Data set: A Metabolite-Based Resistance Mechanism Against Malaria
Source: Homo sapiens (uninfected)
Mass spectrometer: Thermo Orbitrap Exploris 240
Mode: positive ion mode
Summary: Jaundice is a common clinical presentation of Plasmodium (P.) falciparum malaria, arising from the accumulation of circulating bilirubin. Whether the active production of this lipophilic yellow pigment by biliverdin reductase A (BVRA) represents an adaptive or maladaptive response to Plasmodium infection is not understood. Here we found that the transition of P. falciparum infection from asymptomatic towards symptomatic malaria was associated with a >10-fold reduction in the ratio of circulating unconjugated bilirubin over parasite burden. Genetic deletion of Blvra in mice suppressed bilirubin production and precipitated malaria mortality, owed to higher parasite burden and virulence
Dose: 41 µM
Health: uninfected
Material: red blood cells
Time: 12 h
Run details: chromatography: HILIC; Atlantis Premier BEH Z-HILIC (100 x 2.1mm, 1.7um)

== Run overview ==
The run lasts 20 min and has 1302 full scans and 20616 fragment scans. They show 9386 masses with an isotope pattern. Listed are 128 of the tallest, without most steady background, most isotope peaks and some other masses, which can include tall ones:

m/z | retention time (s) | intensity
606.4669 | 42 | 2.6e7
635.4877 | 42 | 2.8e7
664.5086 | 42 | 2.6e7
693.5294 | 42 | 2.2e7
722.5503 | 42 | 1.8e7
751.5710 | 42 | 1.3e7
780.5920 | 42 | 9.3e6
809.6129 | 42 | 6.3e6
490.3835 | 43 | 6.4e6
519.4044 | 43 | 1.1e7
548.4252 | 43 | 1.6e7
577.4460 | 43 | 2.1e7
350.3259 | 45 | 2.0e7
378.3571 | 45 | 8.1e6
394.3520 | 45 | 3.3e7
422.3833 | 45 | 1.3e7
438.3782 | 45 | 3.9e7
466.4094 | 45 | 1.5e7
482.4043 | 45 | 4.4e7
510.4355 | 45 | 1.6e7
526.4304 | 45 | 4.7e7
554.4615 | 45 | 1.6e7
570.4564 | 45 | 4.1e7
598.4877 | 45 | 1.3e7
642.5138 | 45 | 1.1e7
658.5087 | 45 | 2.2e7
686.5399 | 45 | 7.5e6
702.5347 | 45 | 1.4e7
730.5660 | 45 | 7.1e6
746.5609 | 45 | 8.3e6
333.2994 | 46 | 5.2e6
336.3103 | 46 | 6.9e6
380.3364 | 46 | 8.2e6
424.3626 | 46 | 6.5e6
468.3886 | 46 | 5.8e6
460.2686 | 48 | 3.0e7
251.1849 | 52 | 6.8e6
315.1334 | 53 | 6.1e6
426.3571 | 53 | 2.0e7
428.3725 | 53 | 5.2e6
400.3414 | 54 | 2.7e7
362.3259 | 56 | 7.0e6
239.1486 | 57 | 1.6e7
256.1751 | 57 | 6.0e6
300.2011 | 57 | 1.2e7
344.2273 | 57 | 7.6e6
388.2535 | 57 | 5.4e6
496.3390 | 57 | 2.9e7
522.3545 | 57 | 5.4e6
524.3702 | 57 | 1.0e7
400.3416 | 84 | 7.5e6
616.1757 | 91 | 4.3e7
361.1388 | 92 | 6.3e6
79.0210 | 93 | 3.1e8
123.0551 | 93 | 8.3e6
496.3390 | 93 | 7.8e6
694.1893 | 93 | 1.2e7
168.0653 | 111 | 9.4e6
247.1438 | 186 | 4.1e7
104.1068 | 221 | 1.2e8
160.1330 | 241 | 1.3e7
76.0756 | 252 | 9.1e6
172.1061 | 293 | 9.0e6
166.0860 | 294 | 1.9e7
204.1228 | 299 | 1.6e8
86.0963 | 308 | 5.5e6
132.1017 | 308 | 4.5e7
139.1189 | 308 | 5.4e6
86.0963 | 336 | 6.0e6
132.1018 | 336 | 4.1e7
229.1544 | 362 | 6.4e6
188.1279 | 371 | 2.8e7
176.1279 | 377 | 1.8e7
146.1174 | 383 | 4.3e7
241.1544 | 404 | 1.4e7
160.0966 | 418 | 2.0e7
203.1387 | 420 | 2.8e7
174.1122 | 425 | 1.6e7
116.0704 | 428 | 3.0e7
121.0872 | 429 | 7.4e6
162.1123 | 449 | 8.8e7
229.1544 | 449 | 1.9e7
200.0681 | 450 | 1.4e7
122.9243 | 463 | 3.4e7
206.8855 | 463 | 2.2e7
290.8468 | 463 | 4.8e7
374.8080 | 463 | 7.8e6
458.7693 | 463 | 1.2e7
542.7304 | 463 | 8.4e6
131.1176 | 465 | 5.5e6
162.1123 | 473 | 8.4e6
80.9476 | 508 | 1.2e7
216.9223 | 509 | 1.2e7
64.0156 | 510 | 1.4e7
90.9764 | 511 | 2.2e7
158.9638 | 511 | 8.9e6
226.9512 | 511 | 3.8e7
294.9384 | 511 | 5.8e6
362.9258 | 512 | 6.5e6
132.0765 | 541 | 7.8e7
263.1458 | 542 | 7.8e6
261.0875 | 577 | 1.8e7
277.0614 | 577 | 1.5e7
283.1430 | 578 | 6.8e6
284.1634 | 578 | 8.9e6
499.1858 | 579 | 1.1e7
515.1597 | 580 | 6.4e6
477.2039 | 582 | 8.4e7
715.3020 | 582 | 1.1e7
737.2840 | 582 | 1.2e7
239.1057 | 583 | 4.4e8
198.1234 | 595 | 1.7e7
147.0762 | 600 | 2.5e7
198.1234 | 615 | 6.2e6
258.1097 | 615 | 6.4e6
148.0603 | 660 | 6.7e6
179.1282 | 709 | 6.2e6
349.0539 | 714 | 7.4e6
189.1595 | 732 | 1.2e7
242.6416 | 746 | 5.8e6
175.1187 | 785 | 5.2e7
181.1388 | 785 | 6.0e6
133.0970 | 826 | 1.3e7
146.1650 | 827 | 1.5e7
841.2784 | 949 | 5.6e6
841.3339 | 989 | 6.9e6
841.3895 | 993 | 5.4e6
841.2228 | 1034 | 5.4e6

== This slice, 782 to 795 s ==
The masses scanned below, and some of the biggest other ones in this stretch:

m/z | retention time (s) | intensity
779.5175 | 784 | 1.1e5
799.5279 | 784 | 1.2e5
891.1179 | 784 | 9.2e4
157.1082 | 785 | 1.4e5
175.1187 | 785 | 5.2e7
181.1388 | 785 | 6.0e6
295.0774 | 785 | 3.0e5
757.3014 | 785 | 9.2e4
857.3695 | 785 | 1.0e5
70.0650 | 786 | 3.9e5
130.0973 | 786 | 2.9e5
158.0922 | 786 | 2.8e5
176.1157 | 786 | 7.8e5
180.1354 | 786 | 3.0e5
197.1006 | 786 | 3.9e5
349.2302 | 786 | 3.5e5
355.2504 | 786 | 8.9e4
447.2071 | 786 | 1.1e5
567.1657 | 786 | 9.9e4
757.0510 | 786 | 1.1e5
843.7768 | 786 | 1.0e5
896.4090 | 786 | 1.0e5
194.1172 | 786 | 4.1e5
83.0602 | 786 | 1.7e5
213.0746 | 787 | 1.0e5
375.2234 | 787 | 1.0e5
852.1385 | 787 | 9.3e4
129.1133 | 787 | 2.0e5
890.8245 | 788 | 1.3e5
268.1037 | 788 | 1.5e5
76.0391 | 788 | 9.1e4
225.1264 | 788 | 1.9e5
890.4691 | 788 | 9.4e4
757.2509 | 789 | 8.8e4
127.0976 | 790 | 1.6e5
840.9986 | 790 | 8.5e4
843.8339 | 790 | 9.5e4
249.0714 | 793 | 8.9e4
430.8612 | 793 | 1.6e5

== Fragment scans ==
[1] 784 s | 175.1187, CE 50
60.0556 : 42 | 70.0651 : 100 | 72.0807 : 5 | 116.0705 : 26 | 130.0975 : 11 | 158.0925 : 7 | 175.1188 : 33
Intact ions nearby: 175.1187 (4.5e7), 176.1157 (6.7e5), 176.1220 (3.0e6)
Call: Neutral formula C6H14N4O2 ([M+H]+); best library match Arginine, SMILES N=C(N)NCCCC(N)C(=O)O.
Assigned peaks: 70.0651: C4H8N+ (C2H7N3O2 lost); 72.0807: C4H10N+ (C2H5N3O2 lost); 116.0705: C5H10NO2+ from *CCCC(N)C(=O)O; 130.0975: C5H12N3O+ (CH3NO lost); 158.0925: C6H12N3O2+ (NH3 lost); 175.1188: C6H15N4O2+ (precursor)

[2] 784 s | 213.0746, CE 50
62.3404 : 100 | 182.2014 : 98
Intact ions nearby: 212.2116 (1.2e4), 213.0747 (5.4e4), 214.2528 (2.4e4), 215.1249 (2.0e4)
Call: Appears at about the same time as scan 1, and together they fit one molecule, C6H14N4O2, as [M+H]+ there and [M+K]+ here. So this ion is probably C6H14KN4O2+.

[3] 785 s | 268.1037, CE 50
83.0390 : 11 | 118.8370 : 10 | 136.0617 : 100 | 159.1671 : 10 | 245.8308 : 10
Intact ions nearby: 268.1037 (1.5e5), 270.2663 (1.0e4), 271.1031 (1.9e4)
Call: Likely formula C10H13N5O4 ([M+H]+, ion C10H14N5O4+). (p = 0.72).
Assigned peaks: 136.0617: C5H6N5+ (C5H8O4 lost)
Ranked candidates for C10H13N5O4 [M+H]+: 2-(hydroxymethyl)-5-(2-imino-1H-purin-9-yl)oxolane-3,4-diol, N=c1nc2c(c[nH]1)ncn2C1OC(CO)C(O)C1O: 20%; Adenosine, Nc1ncnc2c1ncn2C1OC(CO)C(O)C1O: 7%; 2-(6-aminopurin-9-yl)oxane-3,4,5-triol, Nc1ncnc2c1ncn2C1OCC(O)C(O)C1O: 5%; something else: 68%

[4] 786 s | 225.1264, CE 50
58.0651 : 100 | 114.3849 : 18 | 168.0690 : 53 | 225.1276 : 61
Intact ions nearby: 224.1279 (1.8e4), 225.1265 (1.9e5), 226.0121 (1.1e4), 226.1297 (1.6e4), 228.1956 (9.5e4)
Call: Ion formula C8H21N2O3S+; adduct and structure open. (p = 1.00).
Assigned peaks: 58.0651: C3H8N+ (C5H13NO3S lost); 168.0690: C5H14NO3S+ (C3H7N lost); 225.1276: C8H21N2O3S+ (precursor)

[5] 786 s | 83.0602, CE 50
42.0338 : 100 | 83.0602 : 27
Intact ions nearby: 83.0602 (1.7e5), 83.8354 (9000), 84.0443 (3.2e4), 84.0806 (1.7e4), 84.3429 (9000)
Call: Ion formula C4H7N2+; adduct and structure open. A better scan would help confirm this. (p = 0.98).
Assigned peaks: 42.0338: C2H4N+ (C2H3N lost); 83.0602: C4H7N2+ (precursor)

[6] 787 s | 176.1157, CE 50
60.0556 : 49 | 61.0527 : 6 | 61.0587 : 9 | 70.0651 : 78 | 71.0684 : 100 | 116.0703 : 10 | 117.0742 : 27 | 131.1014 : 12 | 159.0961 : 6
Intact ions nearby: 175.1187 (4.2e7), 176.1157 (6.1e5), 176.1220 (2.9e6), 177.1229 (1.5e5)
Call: Small ions: 116.0703 C5H10NO2+, 70.0651 C4H8N+. The spectrum may be mixed.

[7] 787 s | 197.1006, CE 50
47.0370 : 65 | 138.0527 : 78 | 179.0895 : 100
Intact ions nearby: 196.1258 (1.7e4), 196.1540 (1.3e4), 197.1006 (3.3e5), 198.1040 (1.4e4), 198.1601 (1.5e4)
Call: Elutes with scan 1, and the two masses fit one molecule, C6H14N4O2, as [M+H]+ there and [M+Na]+ here. So this ion is probably C6H14N4NaO2+.
Assigned peaks: 138.0527: C5H9NNaO2+ (CH5N3 lost); 179.0895: C6H12N4NaO+ (H2O lost)
Ranked candidates for C6H14N4O2 [M+Na]+: Arginine, NC(N)=NCCCC(N)C(=O)O: 34%; something else: 66%

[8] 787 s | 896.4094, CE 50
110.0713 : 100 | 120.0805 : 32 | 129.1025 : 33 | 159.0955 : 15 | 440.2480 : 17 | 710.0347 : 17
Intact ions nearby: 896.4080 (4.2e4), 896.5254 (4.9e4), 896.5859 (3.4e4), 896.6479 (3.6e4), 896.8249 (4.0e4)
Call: Small ions: 129.1025 C6H13N2O+, 120.0805 C8H10N+, 110.0713 C5H8N3+. The spectrum may be mixed.

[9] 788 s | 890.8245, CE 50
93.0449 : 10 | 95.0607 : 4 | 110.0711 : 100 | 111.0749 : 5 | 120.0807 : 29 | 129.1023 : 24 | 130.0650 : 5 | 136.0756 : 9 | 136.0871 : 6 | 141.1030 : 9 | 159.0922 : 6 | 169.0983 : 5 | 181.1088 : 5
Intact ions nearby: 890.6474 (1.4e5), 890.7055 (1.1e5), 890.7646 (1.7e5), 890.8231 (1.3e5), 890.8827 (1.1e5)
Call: Small ions: 136.0871 C7H10N3+, 136.0756 C8H10NO+, 130.0650 C9H8N+, 129.1023 C6H13N2O+, 120.0807 C8H10N+, 110.0711 C5H8N3+, 93.0449 C5H5N2+. The spectrum may be mixed.

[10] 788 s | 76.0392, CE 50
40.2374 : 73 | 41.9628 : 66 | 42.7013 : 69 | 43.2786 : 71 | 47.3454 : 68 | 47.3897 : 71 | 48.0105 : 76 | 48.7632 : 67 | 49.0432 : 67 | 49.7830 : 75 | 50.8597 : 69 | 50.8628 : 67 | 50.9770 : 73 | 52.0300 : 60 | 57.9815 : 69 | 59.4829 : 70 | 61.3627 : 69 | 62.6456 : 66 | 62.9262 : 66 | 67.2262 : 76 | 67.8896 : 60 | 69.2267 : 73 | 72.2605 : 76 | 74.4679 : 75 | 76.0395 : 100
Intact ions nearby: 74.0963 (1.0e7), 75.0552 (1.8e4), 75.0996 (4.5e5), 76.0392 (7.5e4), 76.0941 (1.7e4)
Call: Best ion formula, uncertain: C2H6NO2+. Much of the strong signal is not assigned to this ion.

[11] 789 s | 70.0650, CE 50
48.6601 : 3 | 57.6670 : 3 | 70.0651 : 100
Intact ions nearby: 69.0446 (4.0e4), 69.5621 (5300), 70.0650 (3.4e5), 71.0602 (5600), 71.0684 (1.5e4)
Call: Elutes with scan 1, which has this ion among its fragments, so it may be a piece broken off in the ion source. Without that clue: Best ion formula, uncertain: C4H8N+. A better scan would help confirm this.

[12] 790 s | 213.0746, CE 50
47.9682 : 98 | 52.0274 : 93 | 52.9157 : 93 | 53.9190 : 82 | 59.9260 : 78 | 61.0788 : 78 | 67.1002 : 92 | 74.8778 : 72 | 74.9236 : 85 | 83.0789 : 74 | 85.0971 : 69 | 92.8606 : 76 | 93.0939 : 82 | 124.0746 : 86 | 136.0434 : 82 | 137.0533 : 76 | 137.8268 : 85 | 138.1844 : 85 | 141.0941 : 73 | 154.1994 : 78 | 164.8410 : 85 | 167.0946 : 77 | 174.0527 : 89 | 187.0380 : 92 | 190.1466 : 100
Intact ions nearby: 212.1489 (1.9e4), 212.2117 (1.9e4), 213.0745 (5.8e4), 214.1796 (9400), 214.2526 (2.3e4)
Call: Appears at about the same time as scan 1, and the two masses fit one molecule, C6H14N4O2, as [M+H]+ there and [M+K]+ here. That would make the ion C6H14KN4O2+.

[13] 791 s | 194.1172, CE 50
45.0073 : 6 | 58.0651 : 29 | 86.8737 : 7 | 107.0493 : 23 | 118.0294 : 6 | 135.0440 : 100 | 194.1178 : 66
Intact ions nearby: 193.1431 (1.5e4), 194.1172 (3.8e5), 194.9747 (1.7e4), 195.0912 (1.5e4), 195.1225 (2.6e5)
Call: Precursor loses C3H9N to 135.0440. Small ions: 107.0493 C7H7O+, 58.0651 C3H8N+.

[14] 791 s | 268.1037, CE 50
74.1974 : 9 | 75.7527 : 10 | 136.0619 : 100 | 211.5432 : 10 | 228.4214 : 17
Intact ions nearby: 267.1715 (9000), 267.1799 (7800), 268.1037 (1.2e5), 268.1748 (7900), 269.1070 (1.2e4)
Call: Ion formula C10H14N5O4+; adduct and structure open. A better scan would help confirm this. (p = 0.97).
Assigned peaks: 136.0619: C5H6N5+ (C5H8O4 lost)
Ranked candidates for C10H13N5O4 [M+H]+: 2-(hydroxymethyl)-5-(2-imino-1H-purin-9-yl)oxolane-3,4-diol, N=c1nc2c(c[nH]1)ncn2C1OC(CO)C(O)C1O: 6%; Adenosine, Nc1ncnc2c1ncn2C1OC(CO)C(O)C1O: 4%; 2-(6-aminopurin-9-yl)-5-methoxyoxolane-3,4-diol, COC1OC(n2cnc3c(N)ncnc32)C(O)C1O: 4%; Nc1nncc2c1ncn2C1OC(CO)C(O)C1O: 3%; something else: 83%

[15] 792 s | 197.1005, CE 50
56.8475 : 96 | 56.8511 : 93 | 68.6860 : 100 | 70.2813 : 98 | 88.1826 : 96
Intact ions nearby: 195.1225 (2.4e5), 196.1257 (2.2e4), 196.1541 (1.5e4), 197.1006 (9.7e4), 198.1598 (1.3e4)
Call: Appears at about the same time as scan 1, and the two masses fit one molecule, C6H14N4O2, as [M+H]+ there and [M+Na]+ here. That would make the ion C6H14N4NaO2+.

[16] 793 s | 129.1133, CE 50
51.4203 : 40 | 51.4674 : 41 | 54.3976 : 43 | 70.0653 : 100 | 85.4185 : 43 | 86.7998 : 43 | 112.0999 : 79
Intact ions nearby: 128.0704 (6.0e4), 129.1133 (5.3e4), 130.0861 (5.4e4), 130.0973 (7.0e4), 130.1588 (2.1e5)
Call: Likely formula C5H12N4 ([M+H]+, ion C5H13N4+). The spectrum may be mixed.

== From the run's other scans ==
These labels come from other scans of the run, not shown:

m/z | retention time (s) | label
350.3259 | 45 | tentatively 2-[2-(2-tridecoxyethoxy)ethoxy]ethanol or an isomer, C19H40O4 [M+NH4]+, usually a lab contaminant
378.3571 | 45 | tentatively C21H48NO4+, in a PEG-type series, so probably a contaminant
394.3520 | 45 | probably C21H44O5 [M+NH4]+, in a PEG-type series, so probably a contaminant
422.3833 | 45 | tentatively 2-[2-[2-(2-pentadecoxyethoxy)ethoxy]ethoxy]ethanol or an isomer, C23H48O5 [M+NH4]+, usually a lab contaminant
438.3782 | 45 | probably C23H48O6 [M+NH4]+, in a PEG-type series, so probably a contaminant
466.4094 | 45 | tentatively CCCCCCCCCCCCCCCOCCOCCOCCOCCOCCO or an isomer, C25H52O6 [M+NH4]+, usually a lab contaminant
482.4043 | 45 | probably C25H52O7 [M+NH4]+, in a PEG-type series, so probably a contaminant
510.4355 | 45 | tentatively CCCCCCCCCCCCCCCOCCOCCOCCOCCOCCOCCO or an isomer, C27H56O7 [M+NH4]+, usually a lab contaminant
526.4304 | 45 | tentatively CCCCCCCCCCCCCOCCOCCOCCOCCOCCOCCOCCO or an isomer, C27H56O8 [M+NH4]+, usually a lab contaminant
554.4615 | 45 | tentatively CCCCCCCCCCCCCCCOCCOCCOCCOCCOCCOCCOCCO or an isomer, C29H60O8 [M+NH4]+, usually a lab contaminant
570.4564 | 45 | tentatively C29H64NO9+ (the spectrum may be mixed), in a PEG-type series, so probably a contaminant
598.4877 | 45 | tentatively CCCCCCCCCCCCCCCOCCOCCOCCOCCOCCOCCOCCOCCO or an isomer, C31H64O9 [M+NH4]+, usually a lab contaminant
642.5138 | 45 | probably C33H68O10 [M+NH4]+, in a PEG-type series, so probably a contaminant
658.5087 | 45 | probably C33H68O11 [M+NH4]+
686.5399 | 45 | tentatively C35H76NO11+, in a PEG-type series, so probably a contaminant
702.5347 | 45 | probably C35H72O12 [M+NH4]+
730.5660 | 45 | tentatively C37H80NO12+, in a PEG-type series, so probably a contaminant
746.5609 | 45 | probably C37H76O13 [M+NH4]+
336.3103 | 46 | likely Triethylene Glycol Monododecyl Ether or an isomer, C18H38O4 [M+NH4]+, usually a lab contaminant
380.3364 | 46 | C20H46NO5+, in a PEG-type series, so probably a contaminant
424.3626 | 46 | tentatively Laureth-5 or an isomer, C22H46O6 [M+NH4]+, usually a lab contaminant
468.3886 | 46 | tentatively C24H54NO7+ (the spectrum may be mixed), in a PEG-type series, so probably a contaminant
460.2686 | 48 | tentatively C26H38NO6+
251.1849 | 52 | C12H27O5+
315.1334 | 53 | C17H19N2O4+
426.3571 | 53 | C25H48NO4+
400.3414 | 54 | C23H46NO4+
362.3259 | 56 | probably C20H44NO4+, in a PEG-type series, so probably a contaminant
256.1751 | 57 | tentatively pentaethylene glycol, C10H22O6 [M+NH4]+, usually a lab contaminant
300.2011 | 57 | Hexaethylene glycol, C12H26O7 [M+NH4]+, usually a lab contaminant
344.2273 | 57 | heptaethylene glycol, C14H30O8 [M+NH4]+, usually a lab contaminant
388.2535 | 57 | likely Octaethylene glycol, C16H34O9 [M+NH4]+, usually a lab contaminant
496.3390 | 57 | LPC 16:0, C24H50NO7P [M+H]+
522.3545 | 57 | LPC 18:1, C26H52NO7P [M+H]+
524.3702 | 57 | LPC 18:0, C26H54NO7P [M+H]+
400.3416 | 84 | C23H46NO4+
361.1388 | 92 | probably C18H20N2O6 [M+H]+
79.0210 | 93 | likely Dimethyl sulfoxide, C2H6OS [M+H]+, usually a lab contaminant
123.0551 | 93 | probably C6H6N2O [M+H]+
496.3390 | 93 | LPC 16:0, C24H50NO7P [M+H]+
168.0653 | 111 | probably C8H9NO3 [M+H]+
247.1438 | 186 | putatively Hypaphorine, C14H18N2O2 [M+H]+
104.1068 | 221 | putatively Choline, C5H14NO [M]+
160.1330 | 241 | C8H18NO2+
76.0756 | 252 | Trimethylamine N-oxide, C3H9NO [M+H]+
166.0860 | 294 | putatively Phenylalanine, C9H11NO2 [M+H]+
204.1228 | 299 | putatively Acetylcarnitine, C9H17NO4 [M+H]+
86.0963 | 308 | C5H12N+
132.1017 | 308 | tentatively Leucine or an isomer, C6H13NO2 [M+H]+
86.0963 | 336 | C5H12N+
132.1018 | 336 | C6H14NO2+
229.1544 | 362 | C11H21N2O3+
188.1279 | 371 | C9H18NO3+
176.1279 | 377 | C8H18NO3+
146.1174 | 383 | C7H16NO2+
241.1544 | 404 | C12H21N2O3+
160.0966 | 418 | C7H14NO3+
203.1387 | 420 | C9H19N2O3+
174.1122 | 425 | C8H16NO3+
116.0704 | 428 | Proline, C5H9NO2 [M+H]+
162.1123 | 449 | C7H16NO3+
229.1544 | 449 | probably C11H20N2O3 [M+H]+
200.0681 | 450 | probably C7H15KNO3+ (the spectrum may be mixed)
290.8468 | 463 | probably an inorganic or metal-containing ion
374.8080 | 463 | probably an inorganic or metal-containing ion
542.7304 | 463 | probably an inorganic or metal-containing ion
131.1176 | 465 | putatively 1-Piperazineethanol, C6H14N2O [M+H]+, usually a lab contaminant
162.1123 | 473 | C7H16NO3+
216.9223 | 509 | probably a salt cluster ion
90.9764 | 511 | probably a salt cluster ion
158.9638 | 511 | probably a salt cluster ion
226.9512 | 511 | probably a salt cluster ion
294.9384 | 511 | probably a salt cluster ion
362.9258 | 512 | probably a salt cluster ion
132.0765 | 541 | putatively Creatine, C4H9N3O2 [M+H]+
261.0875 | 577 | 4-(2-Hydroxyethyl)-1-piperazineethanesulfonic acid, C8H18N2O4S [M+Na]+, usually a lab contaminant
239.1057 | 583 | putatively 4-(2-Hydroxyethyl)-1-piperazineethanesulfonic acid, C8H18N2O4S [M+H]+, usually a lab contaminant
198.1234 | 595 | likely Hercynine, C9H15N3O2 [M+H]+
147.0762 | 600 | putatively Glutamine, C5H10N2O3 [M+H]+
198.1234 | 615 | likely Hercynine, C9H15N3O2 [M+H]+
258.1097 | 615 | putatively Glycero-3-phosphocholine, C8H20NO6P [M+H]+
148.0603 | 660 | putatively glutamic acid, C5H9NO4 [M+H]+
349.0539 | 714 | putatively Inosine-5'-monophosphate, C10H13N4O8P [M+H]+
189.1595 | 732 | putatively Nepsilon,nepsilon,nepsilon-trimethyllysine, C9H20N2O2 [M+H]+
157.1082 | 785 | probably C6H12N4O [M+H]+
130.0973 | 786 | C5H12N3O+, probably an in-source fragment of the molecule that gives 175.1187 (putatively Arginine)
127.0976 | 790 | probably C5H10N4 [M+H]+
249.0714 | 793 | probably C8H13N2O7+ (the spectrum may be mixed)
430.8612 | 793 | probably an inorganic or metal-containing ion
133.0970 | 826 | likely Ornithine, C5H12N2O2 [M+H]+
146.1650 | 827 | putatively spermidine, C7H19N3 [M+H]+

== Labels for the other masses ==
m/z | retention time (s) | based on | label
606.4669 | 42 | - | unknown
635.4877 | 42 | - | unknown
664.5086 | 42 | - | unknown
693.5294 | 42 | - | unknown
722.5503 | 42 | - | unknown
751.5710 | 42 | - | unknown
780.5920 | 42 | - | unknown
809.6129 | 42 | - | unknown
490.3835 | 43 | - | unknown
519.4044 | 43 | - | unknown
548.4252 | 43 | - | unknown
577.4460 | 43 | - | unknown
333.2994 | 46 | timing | probably [M+H]+ of the molecule that gives 350.3259 (tentatively 2-[2-(2-tridecoxyethoxy)ethoxy]ethanol or an isomer), usually a lab contaminant
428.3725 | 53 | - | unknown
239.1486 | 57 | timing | probably [M+H]+ of the molecule that gives 256.1751 (tentatively pentaethylene glycol), usually a lab contaminant
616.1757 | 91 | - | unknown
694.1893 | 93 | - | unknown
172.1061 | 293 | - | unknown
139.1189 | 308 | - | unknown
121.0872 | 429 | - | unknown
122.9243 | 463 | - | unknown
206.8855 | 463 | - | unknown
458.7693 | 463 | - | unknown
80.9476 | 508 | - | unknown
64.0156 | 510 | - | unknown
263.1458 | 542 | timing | probably [2M+H]+ of the molecule that gives 132.0765 (putatively Creatine)
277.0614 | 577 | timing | probably [M+K]+ of the molecule that gives 261.0875 (C8H18N2O4S), usually a lab contaminant
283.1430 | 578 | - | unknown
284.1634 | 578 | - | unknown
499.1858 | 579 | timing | probably [2M+Na]+ of the molecule that gives 261.0875 (C8H18N2O4S), usually a lab contaminant
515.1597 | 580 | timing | probably [2M+K]+ of the molecule that gives 261.0875 (C8H18N2O4S), usually a lab contaminant
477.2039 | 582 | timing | probably [2M+H]+ of the molecule that gives 239.1057 (C8H18N2O4S), usually a lab contaminant
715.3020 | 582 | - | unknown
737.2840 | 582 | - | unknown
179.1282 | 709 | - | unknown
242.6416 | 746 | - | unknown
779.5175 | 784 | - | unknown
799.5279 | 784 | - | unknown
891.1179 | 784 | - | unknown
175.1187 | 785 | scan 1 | putatively Arginine, C6H14N4O2 [M+H]+
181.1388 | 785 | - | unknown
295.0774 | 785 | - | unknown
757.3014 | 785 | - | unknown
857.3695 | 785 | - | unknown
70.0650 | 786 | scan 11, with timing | C4H8N+, probably an in-source fragment of the molecule that gives 175.1187 (putatively Arginine)
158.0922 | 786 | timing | probably [M+H-NH3]+ of the molecule that gives 175.1187 (putatively Arginine)
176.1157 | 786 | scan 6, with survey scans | probably an isotope peak of 175.1187
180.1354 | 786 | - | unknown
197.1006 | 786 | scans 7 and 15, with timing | probably [M+Na]+ of the molecule that gives 175.1187 (putatively Arginine)
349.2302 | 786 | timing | probably [2M+H]+ of the molecule that gives 175.1187 (putatively Arginine)
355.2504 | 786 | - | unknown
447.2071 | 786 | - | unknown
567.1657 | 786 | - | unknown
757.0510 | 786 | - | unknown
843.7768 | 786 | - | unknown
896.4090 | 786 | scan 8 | unknown
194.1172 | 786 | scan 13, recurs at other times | unknown (perhaps background, or a peak's tail)
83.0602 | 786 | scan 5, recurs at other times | probably C4H7N2+ (perhaps background, or a peak's tail)
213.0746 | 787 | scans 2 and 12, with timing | probably [M+K]+ of the molecule that gives 175.1187 (putatively Arginine)
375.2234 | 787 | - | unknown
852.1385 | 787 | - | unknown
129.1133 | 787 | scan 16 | probably C5H12N4 [M+H]+ (the spectrum may be mixed)
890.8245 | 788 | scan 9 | unknown
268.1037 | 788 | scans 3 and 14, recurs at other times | probably C10H13N5O4 [M+H]+ (perhaps background, or a peak's tail)
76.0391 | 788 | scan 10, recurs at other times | tentatively C2H6NO2+ (the spectrum may be mixed) (perhaps background, or a peak's tail)
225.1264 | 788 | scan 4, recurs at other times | C8H21N2O3S+ (perhaps background, or a peak's tail)
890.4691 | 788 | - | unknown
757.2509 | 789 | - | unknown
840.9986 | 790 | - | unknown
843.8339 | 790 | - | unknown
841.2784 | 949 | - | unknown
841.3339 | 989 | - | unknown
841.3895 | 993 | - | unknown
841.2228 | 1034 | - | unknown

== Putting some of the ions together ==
- At 45 s, 2 masses probably come from one molecule, tentatively 2-[2-(2-tridecoxyethoxy)ethoxy]ethanol or an isomer (C19H40O4), usually a lab contaminant: 350.3259 [M+NH4]+ and 333.2994 [M+H]+.
- At 57 s, 2 masses probably come from one molecule, tentatively pentaethylene glycol (C10H22O6), usually a lab contaminant: 256.1751 [M+NH4]+ and 239.1486 [M+H]+.
- At 541 s, 2 masses probably come from one molecule, putatively Creatine (C4H9N3O2): 132.0765 [M+H]+ and 263.1458 [2M+H]+.
- At 577 s, 4 masses probably come from one molecule, 4-(2-Hydroxyethyl)-1-piperazineethanesulfonic acid (C8H18N2O4S), usually a lab contaminant: 261.0875 [M+Na]+, 277.0614 [M+K]+, 499.1858 [2M+Na]+ and 515.1597 [2M+K]+.
- At 583 s, 2 masses probably come from one molecule, putatively 4-(2-Hydroxyethyl)-1-piperazineethanesulfonic acid (C8H18N2O4S), usually a lab contaminant: 239.1057 [M+H]+ and 477.2039 [2M+H]+.
- At 785 s, 7 masses probably come from one molecule, putatively Arginine (C6H14N4O2): 175.1187 [M+H]+, 197.1006 [M+Na]+, 213.0746 [M+K]+, 349.2302 [2M+H]+, 158.0922 [M+H-NH3]+, 70.0650 fragment and 130.0973 fragment.